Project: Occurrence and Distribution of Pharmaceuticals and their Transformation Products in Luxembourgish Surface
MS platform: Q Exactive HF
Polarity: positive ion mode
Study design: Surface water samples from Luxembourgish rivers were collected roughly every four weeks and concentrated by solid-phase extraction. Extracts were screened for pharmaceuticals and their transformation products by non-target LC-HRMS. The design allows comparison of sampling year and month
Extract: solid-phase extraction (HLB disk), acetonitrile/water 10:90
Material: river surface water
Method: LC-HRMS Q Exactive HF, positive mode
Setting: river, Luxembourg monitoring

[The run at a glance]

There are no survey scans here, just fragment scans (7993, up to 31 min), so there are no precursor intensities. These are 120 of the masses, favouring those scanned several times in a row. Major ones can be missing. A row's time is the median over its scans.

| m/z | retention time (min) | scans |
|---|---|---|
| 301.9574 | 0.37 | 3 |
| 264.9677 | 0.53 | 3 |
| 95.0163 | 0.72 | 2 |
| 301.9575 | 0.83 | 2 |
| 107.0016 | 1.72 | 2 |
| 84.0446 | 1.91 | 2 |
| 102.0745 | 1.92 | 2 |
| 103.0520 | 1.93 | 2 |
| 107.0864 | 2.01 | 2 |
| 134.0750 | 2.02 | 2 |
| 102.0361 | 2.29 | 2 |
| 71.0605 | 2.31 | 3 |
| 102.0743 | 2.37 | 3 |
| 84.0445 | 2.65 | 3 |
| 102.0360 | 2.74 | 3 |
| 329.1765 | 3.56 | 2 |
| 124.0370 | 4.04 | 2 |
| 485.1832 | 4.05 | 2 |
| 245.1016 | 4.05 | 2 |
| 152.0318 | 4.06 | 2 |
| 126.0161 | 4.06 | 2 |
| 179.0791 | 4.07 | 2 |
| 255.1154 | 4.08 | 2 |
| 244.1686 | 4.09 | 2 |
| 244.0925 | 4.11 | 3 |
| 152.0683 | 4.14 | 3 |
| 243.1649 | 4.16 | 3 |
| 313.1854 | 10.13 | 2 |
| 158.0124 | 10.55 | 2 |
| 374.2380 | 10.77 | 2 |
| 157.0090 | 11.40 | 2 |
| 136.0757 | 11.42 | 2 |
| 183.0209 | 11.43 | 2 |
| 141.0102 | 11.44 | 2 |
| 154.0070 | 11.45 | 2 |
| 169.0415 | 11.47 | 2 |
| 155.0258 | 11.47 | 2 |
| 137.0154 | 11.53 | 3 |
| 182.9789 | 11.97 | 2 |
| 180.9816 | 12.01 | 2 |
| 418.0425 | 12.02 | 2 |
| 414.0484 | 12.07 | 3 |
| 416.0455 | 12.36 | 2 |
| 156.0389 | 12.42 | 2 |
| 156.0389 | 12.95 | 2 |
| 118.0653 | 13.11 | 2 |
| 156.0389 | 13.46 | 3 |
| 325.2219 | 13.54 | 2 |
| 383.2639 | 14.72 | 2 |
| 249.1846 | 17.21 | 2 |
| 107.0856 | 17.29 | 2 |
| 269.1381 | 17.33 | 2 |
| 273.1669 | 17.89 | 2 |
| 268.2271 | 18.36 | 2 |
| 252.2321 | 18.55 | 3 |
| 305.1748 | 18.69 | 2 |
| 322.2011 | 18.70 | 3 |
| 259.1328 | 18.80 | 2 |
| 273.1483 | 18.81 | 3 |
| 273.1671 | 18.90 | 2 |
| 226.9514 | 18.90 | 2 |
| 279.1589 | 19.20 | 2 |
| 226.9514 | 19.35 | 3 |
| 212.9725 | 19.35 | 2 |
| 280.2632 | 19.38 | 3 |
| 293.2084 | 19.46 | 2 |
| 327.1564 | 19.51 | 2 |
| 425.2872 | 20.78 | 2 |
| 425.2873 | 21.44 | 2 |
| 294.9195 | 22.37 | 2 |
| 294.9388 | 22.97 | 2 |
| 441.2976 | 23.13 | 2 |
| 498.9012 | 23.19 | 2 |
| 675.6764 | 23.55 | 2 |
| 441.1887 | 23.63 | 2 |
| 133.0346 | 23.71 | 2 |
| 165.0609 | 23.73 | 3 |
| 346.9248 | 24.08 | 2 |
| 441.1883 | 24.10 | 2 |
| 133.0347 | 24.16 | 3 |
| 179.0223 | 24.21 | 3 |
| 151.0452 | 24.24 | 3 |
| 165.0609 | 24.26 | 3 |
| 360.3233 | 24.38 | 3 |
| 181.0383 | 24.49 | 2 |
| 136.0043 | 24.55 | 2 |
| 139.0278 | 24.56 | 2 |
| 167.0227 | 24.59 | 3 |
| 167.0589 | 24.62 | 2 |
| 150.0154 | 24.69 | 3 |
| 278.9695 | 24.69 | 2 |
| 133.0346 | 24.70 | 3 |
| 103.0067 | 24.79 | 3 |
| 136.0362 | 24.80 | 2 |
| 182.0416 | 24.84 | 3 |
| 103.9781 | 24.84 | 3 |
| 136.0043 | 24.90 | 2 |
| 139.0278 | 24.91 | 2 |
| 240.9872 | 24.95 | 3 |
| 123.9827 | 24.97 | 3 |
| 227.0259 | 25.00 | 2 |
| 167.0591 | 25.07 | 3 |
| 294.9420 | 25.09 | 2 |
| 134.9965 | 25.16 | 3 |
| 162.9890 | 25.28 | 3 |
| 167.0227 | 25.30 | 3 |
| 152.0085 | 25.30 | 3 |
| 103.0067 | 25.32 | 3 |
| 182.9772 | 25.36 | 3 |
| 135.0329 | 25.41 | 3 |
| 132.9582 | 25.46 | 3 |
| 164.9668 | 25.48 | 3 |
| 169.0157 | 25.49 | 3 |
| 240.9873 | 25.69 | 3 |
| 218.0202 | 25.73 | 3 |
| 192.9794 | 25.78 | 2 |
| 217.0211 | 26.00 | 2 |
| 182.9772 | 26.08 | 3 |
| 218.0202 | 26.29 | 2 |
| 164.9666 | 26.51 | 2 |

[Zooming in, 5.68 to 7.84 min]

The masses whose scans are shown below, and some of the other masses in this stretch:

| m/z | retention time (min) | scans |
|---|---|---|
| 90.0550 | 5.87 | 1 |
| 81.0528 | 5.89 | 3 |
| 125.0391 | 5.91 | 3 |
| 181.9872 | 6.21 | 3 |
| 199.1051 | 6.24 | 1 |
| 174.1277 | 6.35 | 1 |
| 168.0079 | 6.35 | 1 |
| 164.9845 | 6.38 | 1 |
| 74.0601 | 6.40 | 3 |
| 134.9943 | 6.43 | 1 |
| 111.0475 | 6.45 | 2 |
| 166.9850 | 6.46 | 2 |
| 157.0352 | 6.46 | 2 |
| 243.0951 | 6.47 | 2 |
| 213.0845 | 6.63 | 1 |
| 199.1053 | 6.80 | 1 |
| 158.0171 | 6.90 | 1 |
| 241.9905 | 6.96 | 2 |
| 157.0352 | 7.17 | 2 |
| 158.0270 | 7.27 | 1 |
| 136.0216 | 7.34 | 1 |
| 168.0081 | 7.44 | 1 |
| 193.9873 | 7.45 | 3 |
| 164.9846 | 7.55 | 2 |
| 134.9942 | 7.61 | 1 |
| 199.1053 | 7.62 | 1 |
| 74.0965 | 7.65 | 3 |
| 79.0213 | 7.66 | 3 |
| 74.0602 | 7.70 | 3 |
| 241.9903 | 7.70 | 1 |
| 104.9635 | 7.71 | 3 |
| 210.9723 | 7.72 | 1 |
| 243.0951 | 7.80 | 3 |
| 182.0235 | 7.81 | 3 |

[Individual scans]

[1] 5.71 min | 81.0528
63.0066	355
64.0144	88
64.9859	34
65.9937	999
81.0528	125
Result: Ion formula probably C5H6N+. What was isolated is the M+1 isotope of that ion.

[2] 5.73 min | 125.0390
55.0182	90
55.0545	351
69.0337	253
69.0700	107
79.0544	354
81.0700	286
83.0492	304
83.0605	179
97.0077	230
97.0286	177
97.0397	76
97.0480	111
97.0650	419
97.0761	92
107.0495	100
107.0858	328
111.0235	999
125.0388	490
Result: Precursor loses C2H4 to 97.0077.

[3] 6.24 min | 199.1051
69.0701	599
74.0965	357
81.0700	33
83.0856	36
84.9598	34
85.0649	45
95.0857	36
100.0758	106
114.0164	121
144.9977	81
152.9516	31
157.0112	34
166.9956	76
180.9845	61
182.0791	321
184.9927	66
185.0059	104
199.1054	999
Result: Precursor loses NH3 to 182.0791. Fragments with one fitting formula: 100.0758 C5H10NO+, 85.0649 C5H9O+, 74.0965 C4H12N+, 69.0701 C5H9+. Candidate ion formulas, none certain: C7H16N2NaO3+, score 0.31.

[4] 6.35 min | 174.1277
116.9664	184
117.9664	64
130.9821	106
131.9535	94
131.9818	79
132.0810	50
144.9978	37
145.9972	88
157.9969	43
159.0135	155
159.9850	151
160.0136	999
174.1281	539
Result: Ion formula probably C12H16N+. This ion alone may not settle the call. Some main peaks are unassigned, so the spectrum may be mixed.

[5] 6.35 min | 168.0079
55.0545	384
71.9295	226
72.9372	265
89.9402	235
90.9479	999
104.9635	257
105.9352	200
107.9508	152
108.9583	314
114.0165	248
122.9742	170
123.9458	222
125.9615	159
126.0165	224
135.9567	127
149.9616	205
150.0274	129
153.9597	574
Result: Reads as inorganic or metal-containing ion.

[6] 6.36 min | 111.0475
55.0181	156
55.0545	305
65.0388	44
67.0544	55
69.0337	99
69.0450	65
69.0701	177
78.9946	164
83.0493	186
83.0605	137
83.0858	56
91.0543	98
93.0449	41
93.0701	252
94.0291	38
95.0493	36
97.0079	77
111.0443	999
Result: No annotation.

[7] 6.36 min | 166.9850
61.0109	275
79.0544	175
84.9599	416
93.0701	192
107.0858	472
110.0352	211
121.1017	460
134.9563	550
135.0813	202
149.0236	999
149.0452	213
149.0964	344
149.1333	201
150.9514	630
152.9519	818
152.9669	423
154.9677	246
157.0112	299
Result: Unassigned.

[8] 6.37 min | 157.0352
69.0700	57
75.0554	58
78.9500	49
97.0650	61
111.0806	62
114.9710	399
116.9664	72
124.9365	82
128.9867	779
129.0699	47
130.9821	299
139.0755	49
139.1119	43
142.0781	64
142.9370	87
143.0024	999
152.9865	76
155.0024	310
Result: Ion formula probably C4H13O2S2+. This ion alone may not settle the call.

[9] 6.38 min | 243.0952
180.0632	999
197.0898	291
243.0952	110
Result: Tentatively N(6)-trifluoroacetyl-lysine, NC(CCCCNC(=O)C(F)(F)F)C(=O)O (C8H13F3N2O3, [M+H]+).
Fragment ions: 180.0632 = C7H9F3NO+; 197.0898 = C7H12F3N2O+; 243.0952 = precursor
Structure candidates for C8H13F3N2O3 [M+H]+, most likely first: N(6)-trifluoroacetyl-lysine, NC(CCCCNC(=O)C(F)(F)F)C(=O)O (64%); not listed (36%)

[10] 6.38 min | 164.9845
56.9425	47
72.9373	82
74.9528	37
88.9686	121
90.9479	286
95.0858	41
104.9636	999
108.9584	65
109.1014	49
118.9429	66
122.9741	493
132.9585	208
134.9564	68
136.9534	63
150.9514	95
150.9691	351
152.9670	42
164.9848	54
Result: Reads as inorganic or metal-containing ion.

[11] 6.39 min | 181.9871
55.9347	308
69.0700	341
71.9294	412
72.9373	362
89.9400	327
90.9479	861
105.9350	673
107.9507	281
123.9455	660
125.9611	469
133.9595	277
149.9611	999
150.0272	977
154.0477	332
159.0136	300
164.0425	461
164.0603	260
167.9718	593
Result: Reads as inorganic or metal-containing ion.

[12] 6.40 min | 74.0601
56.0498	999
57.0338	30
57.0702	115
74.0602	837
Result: Ion C3H8NO+, likely [M+H]+ of C3H7NO; structure open.
Fragment ions: 56.0498 = C3H6N+; 74.0602 = precursor
Structure candidates for C3H7NO [M+H]+, most likely first: Aminoacetone, CC(=O)CN (28%); not listed (72%)

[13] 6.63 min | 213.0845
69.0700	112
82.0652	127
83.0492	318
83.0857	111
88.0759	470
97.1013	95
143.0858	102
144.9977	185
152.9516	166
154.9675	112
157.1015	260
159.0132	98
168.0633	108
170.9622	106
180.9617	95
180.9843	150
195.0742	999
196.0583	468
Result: Ion formula probably C7H14N2NaO4+.
Fragment ions: 69.0700 = C5H9+; 82.0652 = C5H8N+; 83.0492 = C5H7O+; 83.0857 = C6H11+; 88.0759 = C4H10NO+; 97.1013 = C7H13+; 168.0633 = C6H11NNaO3+; 195.0742 = C7H12N2NaO3+; 196.0583 = C7H11NNaO4+
Structure candidates for C7H14N2O4 [M+Na]+, most likely first: 2,6-diaminopimelic acid, NC(CCCC(N)C(=O)O)C(=O)O (10%); not listed (90%)

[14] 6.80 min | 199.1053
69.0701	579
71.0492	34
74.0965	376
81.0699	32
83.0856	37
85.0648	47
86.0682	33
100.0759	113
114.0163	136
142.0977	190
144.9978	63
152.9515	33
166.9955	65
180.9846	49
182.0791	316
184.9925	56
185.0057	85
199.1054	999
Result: Precursor loses NH3 to 182.0791. Fragments with one fitting formula: 142.0977 C6H12N3O+, 100.0759 C5H10NO+, 85.0648 C5H9O+, 74.0965 C4H12N+, 71.0492 C4H7O+, 69.0701 C5H9+. Candidate ion formulas, none certain: C7H16N2NaO3+, score 0.49.

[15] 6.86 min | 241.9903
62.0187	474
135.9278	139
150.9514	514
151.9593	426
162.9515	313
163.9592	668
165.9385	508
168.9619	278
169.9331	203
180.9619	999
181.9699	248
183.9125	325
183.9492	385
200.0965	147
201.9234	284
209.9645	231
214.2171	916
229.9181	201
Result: Reads as inorganic or metal-containing ion.

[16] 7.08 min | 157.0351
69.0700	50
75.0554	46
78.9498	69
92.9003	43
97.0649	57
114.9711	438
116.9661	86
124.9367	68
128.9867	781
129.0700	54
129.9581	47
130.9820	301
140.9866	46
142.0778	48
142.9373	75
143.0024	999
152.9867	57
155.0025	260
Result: Ion formula probably C4H13O2S2+. This ion alone may not settle the call.

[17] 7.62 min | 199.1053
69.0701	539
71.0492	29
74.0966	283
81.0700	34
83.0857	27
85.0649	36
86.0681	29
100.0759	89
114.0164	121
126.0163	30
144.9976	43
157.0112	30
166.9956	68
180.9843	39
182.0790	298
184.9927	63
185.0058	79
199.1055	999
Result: Precursor loses NH3 to 182.0790. Fragments with one fitting formula: 100.0759 C5H10NO+, 85.0649 C5H9O+, 74.0966 C4H12N+, 71.0492 C4H7O+, 69.0701 C5H9+. Candidate ion formulas, none certain: C7H16N2NaO3+, score 0.48.

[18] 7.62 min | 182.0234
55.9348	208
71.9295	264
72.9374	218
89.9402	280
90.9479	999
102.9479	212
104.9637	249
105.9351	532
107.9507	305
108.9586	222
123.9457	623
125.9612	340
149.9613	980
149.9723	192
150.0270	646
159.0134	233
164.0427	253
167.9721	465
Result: Probably not a sample metabolite as such: iron adduct ion, FeC4H14O4+.

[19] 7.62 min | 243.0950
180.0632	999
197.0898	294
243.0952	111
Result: Tentatively N(6)-trifluoroacetyl-lysine, NC(CCCCNC(=O)C(F)(F)F)C(=O)O (C8H13F3N2O3, [M+H]+). Class: Carboxylic acids and derivatives.
Fragment ions: 180.0632 = C7H9F3NO+; 197.0898 = C7H12F3N2O+; 243.0952 = precursor
Structure candidates for C8H13F3N2O3 [M+H]+, most likely first: N(6)-trifluoroacetyl-lysine, NC(CCCCNC(=O)C(F)(F)F)C(=O)O (64%); not listed (36%)

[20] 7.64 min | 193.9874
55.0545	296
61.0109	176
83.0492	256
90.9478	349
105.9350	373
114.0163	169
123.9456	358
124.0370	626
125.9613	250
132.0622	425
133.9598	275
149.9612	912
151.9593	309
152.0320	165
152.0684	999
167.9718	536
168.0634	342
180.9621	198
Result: Unknown.

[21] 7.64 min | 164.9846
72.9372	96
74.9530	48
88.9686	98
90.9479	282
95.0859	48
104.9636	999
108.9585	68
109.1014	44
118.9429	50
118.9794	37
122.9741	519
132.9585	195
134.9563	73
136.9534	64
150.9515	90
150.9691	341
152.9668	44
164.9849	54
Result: Reads as inorganic or metal-containing ion.

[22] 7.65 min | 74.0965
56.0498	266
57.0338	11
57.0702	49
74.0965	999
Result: Ion formula probably C4H12N+.

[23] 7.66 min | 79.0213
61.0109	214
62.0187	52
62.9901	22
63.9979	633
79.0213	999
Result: Dimethyl sulfoxide, C[S+](C)[O-]; C2H6OS, [M+H]+. No standard was run.
Fragment ions: 61.0109 = C2H5S+; 79.0213 = precursor
Structure candidates for C2H6OS [M+H]+, most likely first: Dimethyl sulfoxide, C[S+](C)[O-] (90%); not listed (10%)

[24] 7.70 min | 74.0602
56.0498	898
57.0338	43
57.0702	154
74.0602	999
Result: Ion C3H8NO+, likely [M+H]+ of C3H7NO; structure open. A better scan would help confirm this.
Fragment ions: 56.0498 = C3H6N+; 57.0338 = C3H5O+; 74.0602 = precursor
Structure candidates for C3H7NO [M+H]+, most likely first: Aminoacetone, CC(=O)CN (46%); not listed (54%)

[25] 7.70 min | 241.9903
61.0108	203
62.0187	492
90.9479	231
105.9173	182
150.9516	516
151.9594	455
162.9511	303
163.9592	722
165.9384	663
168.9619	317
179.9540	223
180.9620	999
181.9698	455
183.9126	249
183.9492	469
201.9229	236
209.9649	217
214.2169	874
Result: Reads as inorganic or metal-containing ion.

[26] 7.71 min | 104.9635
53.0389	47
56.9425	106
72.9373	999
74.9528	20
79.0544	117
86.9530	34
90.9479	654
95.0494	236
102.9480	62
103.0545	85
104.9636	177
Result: Probably not a sample metabolite as such: iron adduct ion, FeCH5O2+.

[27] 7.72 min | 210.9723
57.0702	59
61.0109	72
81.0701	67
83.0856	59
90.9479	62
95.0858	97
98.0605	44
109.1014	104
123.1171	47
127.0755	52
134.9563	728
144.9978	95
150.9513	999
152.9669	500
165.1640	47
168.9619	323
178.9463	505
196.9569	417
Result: Reads as inorganic or metal-containing ion.

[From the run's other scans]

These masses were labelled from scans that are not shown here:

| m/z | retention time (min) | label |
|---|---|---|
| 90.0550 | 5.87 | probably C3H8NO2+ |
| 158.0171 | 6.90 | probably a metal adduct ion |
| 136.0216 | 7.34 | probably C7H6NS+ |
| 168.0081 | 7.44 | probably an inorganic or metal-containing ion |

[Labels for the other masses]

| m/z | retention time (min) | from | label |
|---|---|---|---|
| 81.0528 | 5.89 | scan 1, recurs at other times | perhaps an isotope peak of C5H6N+ (perhaps background, or a peak's tail) |
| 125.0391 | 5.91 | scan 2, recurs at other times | unlabelled (perhaps background, or a peak's tail) |
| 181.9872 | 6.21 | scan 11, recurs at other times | probably an inorganic or metal-containing ion (perhaps background, or a peak's tail) |
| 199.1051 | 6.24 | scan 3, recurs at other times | unlabelled (perhaps background, or a peak's tail) |
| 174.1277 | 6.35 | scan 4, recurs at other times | tentatively C12H16N+ (the spectrum may be mixed) (perhaps background, or a peak's tail) |
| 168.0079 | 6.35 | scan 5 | probably an inorganic or metal-containing ion |
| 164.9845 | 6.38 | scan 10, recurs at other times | probably an inorganic or metal-containing ion (perhaps background, or a peak's tail) |
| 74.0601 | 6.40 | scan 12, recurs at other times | probably C3H7NO [M+H]+ (perhaps background, or a peak's tail) |
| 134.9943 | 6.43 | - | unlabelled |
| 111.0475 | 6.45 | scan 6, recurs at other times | unlabelled (perhaps background, or a peak's tail) |
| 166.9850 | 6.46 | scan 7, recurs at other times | unlabelled (perhaps background, or a peak's tail) |
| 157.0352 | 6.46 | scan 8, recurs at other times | tentatively C4H13O2S2+ (perhaps background, or a peak's tail) |
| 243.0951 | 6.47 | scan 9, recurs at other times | tentatively N(6)-trifluoroacetyl-lysine, C8H13F3N2O3 [M+H]+ (perhaps background, or a peak's tail) |
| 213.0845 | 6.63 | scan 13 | tentatively C7H14N2NaO4+ |
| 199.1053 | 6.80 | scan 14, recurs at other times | unlabelled (perhaps background, or a peak's tail) |
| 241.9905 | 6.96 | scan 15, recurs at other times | probably an inorganic or metal-containing ion (perhaps background, or a peak's tail) |
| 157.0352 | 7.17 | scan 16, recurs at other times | tentatively C4H13O2S2+ (perhaps background, or a peak's tail) |
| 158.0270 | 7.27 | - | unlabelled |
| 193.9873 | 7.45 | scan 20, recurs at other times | unlabelled (perhaps background, or a peak's tail) |
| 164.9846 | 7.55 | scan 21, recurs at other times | probably an inorganic or metal-containing ion (perhaps background, or a peak's tail) |
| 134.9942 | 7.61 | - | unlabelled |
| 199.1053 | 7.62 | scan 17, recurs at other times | unlabelled (perhaps background, or a peak's tail) |
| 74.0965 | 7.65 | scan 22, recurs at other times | tentatively C4H12N+ (perhaps background, or a peak's tail) |
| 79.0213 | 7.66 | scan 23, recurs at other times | Dimethyl sulfoxide, C2H6OS [M+H]+, usually a lab contaminant (perhaps background, or a peak's tail) |
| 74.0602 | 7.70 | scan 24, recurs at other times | probably C3H7NO [M+H]+ (perhaps background, or a peak's tail) |
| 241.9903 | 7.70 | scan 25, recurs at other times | probably an inorganic or metal-containing ion (perhaps background, or a peak's tail) |
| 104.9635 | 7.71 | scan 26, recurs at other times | probably an iron adduct ion (perhaps background, or a peak's tail) |
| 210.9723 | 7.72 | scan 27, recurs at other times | probably an inorganic or metal-containing ion (perhaps background, or a peak's tail) |
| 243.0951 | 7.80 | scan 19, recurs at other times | tentatively N(6)-trifluoroacetyl-lysine, C8H13F3N2O3 [M+H]+ (perhaps background, or a peak's tail) |
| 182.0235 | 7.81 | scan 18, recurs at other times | probably an iron adduct ion (perhaps background, or a peak's tail) |